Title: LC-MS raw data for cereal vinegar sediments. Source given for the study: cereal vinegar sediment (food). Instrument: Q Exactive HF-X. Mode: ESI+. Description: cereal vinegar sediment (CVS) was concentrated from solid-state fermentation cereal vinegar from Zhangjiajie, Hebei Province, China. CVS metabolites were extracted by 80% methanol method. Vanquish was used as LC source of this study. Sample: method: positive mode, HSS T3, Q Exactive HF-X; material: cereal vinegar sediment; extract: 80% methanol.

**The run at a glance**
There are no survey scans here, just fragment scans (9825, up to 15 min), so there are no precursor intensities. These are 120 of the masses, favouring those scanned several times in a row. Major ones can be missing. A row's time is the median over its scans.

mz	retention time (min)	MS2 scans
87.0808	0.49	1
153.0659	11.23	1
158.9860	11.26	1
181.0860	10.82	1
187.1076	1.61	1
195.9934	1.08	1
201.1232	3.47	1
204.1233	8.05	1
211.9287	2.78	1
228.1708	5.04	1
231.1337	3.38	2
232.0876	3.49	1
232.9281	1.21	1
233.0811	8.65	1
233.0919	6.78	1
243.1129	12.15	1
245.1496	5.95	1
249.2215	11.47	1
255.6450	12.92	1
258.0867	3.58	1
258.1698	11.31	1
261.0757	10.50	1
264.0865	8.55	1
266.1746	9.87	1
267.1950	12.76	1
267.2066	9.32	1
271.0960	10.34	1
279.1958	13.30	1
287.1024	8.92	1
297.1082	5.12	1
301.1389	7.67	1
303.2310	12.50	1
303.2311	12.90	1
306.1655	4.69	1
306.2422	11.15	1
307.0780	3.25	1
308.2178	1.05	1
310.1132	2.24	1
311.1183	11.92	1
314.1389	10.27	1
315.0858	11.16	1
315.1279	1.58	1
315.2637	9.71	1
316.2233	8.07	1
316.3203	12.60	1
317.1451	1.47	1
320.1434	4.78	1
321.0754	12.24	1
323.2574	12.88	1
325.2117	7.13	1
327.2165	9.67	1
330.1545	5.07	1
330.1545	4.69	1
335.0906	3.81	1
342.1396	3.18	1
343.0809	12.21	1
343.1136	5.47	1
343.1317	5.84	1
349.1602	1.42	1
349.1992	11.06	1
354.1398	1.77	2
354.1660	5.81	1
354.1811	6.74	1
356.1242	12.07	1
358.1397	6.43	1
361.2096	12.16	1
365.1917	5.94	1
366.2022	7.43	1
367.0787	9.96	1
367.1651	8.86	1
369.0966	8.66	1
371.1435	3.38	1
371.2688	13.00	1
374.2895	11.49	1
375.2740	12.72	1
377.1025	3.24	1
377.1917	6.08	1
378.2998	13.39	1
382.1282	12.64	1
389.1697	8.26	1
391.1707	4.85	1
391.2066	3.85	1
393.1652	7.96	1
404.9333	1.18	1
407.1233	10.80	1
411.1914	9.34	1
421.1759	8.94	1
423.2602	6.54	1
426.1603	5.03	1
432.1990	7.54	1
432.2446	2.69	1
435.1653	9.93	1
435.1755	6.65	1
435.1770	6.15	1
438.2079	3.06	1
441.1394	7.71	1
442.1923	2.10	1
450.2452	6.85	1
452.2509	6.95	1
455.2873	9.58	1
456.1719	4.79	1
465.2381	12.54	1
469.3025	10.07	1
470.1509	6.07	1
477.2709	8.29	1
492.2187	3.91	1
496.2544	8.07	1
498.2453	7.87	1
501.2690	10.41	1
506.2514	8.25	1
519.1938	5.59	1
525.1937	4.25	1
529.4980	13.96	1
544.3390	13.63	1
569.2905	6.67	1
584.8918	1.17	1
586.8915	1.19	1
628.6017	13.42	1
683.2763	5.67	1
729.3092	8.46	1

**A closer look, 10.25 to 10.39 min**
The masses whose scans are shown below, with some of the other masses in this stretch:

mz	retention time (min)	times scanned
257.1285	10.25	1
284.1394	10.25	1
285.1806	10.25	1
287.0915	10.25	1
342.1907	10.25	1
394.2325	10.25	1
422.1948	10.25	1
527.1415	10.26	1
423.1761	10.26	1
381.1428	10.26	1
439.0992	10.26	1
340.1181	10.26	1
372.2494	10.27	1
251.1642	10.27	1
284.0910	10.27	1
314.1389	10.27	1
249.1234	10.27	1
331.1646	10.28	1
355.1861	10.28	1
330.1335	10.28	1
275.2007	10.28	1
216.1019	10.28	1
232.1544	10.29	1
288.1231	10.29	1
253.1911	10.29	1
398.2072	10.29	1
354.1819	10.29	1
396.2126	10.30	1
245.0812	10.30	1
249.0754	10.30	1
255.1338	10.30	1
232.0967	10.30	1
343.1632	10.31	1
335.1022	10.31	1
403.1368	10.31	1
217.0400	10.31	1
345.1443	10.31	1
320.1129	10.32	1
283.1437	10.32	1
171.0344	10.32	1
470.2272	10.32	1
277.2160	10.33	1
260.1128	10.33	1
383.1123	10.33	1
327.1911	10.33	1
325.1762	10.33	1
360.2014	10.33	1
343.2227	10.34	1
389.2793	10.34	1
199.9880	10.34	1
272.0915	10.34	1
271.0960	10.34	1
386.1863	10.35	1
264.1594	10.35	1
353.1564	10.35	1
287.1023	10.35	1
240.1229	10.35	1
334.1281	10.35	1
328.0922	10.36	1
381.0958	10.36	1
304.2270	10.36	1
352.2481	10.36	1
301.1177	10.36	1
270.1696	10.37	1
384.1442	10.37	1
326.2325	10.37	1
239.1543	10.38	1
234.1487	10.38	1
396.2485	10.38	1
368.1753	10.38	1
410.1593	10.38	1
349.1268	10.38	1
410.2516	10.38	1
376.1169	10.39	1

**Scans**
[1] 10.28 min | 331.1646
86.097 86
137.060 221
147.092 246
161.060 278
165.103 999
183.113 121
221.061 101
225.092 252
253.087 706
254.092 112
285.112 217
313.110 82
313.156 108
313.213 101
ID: Likely metal adduct ion.

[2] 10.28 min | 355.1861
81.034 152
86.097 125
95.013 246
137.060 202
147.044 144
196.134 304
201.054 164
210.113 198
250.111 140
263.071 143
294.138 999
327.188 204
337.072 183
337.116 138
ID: Tentative composition C17H27N2O6+. This scan alone may not settle the call.

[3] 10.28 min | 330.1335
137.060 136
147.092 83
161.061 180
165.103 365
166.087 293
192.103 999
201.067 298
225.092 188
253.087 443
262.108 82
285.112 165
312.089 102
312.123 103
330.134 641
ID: Ion C18H20NO5+, likely [M+H]+ of C18H19NO5; structure open.
Peaks: m/z 137.060 C8H9O2+; m/z 161.061 C10H9O2+; m/z 166.087 C9H12NO2+; m/z 192.103 C11H14NO2+; m/z 225.092 C15H13O2+; m/z 253.087 C16H13O3+ (loss of C2H7NO2); m/z 262.108 C14H16NO4+ (loss of C4H4O); m/z 285.112 C17H17O4+ (loss of CH3NO); m/z 330.134 precursor

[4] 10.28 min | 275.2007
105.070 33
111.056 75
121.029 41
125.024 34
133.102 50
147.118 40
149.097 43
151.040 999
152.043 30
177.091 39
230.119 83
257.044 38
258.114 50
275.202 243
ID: Tentative composition C18H27O2+. This ion alone may not settle the call. Some main peaks are unassigned, so the spectrum may be mixed.

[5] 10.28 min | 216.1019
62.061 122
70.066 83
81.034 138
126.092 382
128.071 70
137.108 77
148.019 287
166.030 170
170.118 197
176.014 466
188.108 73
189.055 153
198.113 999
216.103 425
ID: Tentative composition C13H14NO2+. Possibly formed in the source.

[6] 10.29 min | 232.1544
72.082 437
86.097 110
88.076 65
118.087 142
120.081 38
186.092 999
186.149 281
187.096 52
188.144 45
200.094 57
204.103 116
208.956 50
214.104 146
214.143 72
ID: Composition C11H22NO4+; not identified further.

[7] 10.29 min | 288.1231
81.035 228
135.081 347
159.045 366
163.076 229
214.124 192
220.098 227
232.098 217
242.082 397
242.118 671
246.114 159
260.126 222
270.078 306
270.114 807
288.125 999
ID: Composition C16H18NO4+; not identified further.
Peaks: m/z 81.035 C5H5O+; m/z 135.081 C9H11O+; m/z 159.045 C10H7O2+; m/z 163.076 C10H11O2+; m/z 214.124 C14H16NO+ (loss of C2H2O3); m/z 220.098 C12H14NO3+ (loss of C4H4O); m/z 232.098 C13H14NO3+ (loss of C3H4O); m/z 242.082 C14H12NO3+ (loss of C2H6O); m/z 242.118 C15H16NO2+ (loss of CH2O2); m/z 246.114 C14H16NO3+ (loss of C2H2O); m/z 270.114 C16H16NO3+ (loss of H2O); m/z 288.125 precursor

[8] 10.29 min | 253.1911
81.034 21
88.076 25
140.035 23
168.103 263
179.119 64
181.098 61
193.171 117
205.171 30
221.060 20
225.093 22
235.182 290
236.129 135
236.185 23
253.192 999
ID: Tentative composition C14H25N2O2+.
Peaks: m/z 81.034 C5H5O+; m/z 88.076 C4H10NO+; m/z 168.103 C9H14NO2+ (loss of C5H11N); m/z 179.119 C10H15N2O+ (loss of C4H10O); m/z 181.098 C9H13N2O2+ (loss of C5H12); m/z 193.171 C12H21N2+ (loss of C2H4O2); m/z 205.171 C13H21N2+ (loss of CH4O2); m/z 235.182 C14H23N2O+ (loss of H2O); m/z 253.192 precursor

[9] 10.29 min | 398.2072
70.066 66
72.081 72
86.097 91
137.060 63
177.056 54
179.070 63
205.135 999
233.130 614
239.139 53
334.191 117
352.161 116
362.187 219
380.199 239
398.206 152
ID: Ion C22H28N3O4+, likely [M+H]+ of C22H27N3O4; structure open.
Peaks: m/z 70.066 C4H8N+; m/z 72.081 C4H10N+; m/z 86.097 C5H12N+; m/z 137.060 C8H9O2+; m/z 177.056 C10H9O3+; m/z 205.135 C12H17N2O+; m/z 233.130 C13H17N2O2+; m/z 334.191 C18H26N2O4+•; m/z 362.187 C22H24N3O2+ (loss of 2 H2O); m/z 380.199 C22H26N3O3+ (loss of H2O); m/z 398.206 precursor

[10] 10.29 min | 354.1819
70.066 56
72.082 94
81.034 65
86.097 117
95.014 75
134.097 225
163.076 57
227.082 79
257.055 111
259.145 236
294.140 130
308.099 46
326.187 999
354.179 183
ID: Mass differences fit CO to 326.187. By mass alone: 134.097 C9H12N+, 95.014 C5H3O2+, 86.097 C5H12N+, 81.034 C5H5O+, 72.082 C4H10N+, 70.066 C4H8N+. Formula candidates: C20H24N3O3+ 0.12.

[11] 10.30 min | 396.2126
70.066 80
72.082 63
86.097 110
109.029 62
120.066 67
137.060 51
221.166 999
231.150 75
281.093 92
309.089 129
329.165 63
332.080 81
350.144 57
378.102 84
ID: By mass alone: 120.066 C4H10NO3+, 109.029 C6H5O2+, 86.097 C5H12N+, 72.082 C4H10N+, 70.066 C4H8N+. Formula candidates: C19H30N3O6+ 0.18.

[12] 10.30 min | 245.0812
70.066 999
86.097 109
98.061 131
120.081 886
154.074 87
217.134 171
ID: By mass alone: 98.061 C5H8NO+, 86.097 C5H12N+, 70.066 C4H8N+.

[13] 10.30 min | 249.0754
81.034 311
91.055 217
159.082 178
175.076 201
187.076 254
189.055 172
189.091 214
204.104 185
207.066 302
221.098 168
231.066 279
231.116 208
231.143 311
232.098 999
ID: Mass differences fit H2O to 231.066, C2H2O to 207.066, C2H4O2 to 189.055, C2H2O3 to 175.076. By mass alone: 91.055 C7H7+, 81.034 C5H5O+.

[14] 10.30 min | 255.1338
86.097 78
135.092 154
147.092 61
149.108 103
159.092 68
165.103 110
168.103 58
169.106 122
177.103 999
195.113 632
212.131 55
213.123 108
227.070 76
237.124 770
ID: Ion C12H19N2O4+, likely [M+H]+ of C12H18N2O4; structure open.
Peaks: m/z 86.097 C5H12N+; m/z 135.092 C8H11N2+; m/z 147.092 C9H11N2+; m/z 149.108 C9H13N2+; m/z 159.092 C10H11N2+; m/z 165.103 C9H13N2O+ (loss of C3H6O3); m/z 168.103 C9H14NO2+ (loss of C3H5NO2); m/z 177.103 C10H13N2O+ (loss of C2H6O3); m/z 195.113 C10H15N2O2+ (loss of C2H4O2); m/z 237.124 C12H17N2O3+ (loss of H2O)

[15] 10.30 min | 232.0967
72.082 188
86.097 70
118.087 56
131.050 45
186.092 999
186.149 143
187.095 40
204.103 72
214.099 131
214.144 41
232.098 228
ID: Composition C13H14NO3+; not identified further.
Peaks: m/z 131.050 C9H7O+; m/z 186.092 C12H12NO+ (loss of CH2O2); m/z 204.103 C12H14NO2+ (loss of CO); m/z 232.098 precursor

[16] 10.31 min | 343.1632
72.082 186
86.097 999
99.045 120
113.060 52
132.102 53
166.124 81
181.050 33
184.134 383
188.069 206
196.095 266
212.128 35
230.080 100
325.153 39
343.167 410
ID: Ion C17H24N2NaO4+, likely [M+Na]+ of C17H24N2O4; structure open. Likely class: Carboxylic acids and derivatives. This ion alone may not settle the call.
Peaks: m/z 72.082 C4H10N+; m/z 86.097 C5H12N+; m/z 99.045 C5H7O2+; m/z 113.060 C6H9O2+; m/z 132.102 C6H14NO2+; m/z 166.124 C10H16NO+; m/z 184.134 C10H18NO2+; m/z 188.069 C9H11NNaO2+; m/z 196.095 C8H15NNaO3+; m/z 230.080 C11H13NNaO3+; m/z 343.167 precursor

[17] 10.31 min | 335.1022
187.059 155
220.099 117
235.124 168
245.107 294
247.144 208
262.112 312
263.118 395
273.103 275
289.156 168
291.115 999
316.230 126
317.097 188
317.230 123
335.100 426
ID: Likely metal adduct ion.

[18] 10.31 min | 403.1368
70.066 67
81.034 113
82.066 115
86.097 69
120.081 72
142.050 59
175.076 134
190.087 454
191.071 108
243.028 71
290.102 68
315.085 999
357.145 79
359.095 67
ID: By mass alone: 142.050 C6H8NO3+, 120.081 C8H10N+, 86.097 C5H12N+, 82.066 C5H8N+, 81.034 C5H5O+, 70.066 C4H8N+.

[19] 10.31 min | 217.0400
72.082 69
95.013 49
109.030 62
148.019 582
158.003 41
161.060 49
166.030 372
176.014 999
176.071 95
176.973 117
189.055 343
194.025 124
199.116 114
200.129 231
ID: By mass alone: 109.030 C6H5O2+.

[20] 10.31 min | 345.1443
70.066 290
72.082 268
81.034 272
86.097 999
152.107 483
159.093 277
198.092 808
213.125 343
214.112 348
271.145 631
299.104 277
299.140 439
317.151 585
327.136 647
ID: Ion C18H21N2O5+, likely [M+H]+ of C18H20N2O5; structure open.
Peaks: m/z 70.066 C4H8N+; m/z 72.082 C4H10N+; m/z 81.034 C5H5O+; m/z 86.097 C5H12N+; m/z 152.107 C9H14NO+; m/z 159.093 C10H11N2+; m/z 198.092 C13H12NO+; m/z 214.112 C13H14N2O+•; m/z 271.145 C16H19N2O2+ (loss of C2H2O3); m/z 299.104 C16H15N2O4+ (loss of C2H6O); m/z 299.140 C17H19N2O3+ (loss of CH2O2); m/z 317.151 C17H21N2O4+ (loss of CO); m/z 327.136 C18H19N2O4+ (loss of H2O)

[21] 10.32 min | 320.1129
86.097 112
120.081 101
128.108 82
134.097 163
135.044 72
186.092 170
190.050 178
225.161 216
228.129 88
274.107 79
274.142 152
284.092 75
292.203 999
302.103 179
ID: Ion C16H18NO6+, likely [M+H]+ of C16H17NO6; structure open.

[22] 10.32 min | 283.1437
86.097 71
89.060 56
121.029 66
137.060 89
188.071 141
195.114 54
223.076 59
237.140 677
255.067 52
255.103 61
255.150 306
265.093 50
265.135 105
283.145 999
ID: Composition C17H19N2O2+; not identified further.
Peaks: m/z 86.097 C5H12N+; m/z 121.029 C7H5O2+; m/z 137.060 C8H9O2+; m/z 188.071 C11H10NO2+ (loss of C6H9N); m/z 195.114 C10H15N2O2+ (loss of C7H4); m/z 223.076 C15H11O2+ (loss of C2H8N2); m/z 237.140 C16H17N2+ (loss of CH2O2); m/z 255.150 C16H19N2O+ (loss of CO); m/z 265.135 C17H17N2O+ (loss of H2O); m/z 283.145 precursor

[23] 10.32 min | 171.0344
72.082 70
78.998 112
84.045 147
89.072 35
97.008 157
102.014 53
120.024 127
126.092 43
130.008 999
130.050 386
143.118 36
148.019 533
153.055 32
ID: By mass alone: 84.045 C4H6NO+.

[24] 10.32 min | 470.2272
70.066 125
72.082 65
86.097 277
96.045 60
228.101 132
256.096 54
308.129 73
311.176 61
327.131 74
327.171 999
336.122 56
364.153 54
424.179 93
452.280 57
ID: By mass alone: 96.045 C5H6NO+, 86.097 C5H12N+, 72.082 C4H10N+, 70.066 C4H8N+.

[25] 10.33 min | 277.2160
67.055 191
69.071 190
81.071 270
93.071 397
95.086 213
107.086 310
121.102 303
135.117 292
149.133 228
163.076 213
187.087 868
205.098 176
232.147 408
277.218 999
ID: By mass alone: 149.133 C11H17+, 135.117 C10H15+, 121.102 C9H13+, 107.086 C8H11+, 95.086 C7H11+, 93.071 C7H9+, 81.071 C6H9+, 69.071 C5H9+, 67.055 C5H7+.

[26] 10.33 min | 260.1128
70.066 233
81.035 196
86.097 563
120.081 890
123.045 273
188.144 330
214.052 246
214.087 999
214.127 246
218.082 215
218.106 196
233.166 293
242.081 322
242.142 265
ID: By mass alone: 123.045 C7H7O2+, 120.081 C8H10N+, 86.097 C5H12N+, 70.066 C4H8N+.

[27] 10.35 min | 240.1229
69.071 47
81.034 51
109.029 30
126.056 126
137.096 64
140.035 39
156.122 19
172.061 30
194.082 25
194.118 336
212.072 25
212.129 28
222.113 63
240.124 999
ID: Ion C12H18NO4+, likely [M+H]+ of C12H17NO4; structure open.
Peaks: m/z 69.071 C5H9+; m/z 81.034 C5H5O+; m/z 109.029 C6H5O2+; m/z 126.056 C6H8NO2+; m/z 137.096 C9H13O+; m/z 140.035 C6H6NO3+; m/z 172.061 C7H10NO4+ (loss of C5H8); m/z 194.082 C10H12NO3+ (loss of C2H6O); m/z 194.118 C11H16NO2+ (loss of CH2O2); m/z 212.129 C11H18NO3+ (loss of CO); m/z 222.113 C12H16NO3+ (loss of H2O); m/z 240.124 precursor

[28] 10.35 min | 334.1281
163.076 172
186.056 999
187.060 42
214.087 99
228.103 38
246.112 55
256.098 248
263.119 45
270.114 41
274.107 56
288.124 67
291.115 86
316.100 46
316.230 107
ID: Composition C17H20NO6+; not identified further.
Peaks: m/z 163.076 C10H11O2+; m/z 186.056 C11H8NO2+; m/z 214.087 C13H12NO2+; m/z 256.098 C15H14NO3+ (loss of C2H6O3); m/z 270.114 C16H16NO3+ (loss of CH2O2 + H2O); m/z 288.124 C16H18NO4+ (loss of CH2O2)

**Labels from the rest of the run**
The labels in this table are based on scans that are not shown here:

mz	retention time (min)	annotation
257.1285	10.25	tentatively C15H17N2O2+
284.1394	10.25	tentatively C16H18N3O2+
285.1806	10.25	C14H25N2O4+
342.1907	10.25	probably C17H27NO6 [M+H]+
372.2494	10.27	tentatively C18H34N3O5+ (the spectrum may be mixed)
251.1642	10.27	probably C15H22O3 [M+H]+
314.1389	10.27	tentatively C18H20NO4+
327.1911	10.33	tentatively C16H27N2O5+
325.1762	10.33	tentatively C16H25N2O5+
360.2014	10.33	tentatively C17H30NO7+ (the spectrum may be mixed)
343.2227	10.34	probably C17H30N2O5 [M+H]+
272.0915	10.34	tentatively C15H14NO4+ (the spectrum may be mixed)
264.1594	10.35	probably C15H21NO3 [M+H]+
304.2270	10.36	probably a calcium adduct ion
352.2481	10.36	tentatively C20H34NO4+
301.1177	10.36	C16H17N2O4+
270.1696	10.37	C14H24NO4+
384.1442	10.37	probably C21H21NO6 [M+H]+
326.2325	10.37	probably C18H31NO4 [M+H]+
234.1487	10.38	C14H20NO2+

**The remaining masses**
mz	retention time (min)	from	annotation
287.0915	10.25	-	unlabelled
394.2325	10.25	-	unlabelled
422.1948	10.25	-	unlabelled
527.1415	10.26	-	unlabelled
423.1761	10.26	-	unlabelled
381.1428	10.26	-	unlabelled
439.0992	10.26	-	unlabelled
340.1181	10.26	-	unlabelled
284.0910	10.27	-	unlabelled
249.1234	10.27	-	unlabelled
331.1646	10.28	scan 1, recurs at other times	probably a metal adduct ion (perhaps background, or a peak's tail)
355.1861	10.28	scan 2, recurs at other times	tentatively C17H27N2O6+ (perhaps background, or a peak's tail)
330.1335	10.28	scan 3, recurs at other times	probably C18H19NO5 [M+H]+ (perhaps background, or a peak's tail)
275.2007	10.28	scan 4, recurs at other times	tentatively C18H27O2+ (the spectrum may be mixed) (perhaps background, or a peak's tail)
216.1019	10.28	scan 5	tentatively C13H14NO2+
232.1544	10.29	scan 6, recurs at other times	probably C11H22NO4+ (perhaps background, or a peak's tail)
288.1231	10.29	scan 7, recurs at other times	C16H18NO4+ (perhaps background, or a peak's tail)
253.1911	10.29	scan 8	tentatively C14H25N2O2+
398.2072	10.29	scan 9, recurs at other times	probably C22H27N3O4 [M+H]+ (perhaps background, or a peak's tail)
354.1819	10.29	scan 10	unlabelled
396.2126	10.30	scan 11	unlabelled
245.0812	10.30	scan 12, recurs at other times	unlabelled (perhaps background, or a peak's tail)
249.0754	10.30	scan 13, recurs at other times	unlabelled (perhaps background, or a peak's tail)
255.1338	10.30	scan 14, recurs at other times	probably C12H18N2O4 [M+H]+ (perhaps background, or a peak's tail)
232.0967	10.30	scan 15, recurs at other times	C13H14NO3+ (perhaps background, or a peak's tail)
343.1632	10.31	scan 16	probably C17H24N2O4 [M+Na]+
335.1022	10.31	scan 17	probably a metal adduct ion
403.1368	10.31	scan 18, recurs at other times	unlabelled (perhaps background, or a peak's tail)
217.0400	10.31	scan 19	unlabelled
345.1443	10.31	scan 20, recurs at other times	probably C18H20N2O5 [M+H]+ (perhaps background, or a peak's tail)
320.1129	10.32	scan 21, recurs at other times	probably C16H17NO6 [M+H]+ (perhaps background, or a peak's tail)
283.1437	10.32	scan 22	C17H19N2O2+
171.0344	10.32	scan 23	unlabelled
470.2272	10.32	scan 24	unlabelled
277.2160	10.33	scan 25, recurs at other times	unlabelled (perhaps background, or a peak's tail)
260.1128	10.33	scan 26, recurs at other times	unlabelled (perhaps background, or a peak's tail)
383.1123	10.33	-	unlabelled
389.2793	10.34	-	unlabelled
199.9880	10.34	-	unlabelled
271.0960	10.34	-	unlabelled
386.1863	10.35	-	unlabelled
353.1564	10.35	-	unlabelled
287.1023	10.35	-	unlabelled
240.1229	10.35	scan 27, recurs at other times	probably C12H17NO4 [M+H]+ (perhaps background, or a peak's tail)
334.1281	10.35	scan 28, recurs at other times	C17H20NO6+ (perhaps background, or a peak's tail)
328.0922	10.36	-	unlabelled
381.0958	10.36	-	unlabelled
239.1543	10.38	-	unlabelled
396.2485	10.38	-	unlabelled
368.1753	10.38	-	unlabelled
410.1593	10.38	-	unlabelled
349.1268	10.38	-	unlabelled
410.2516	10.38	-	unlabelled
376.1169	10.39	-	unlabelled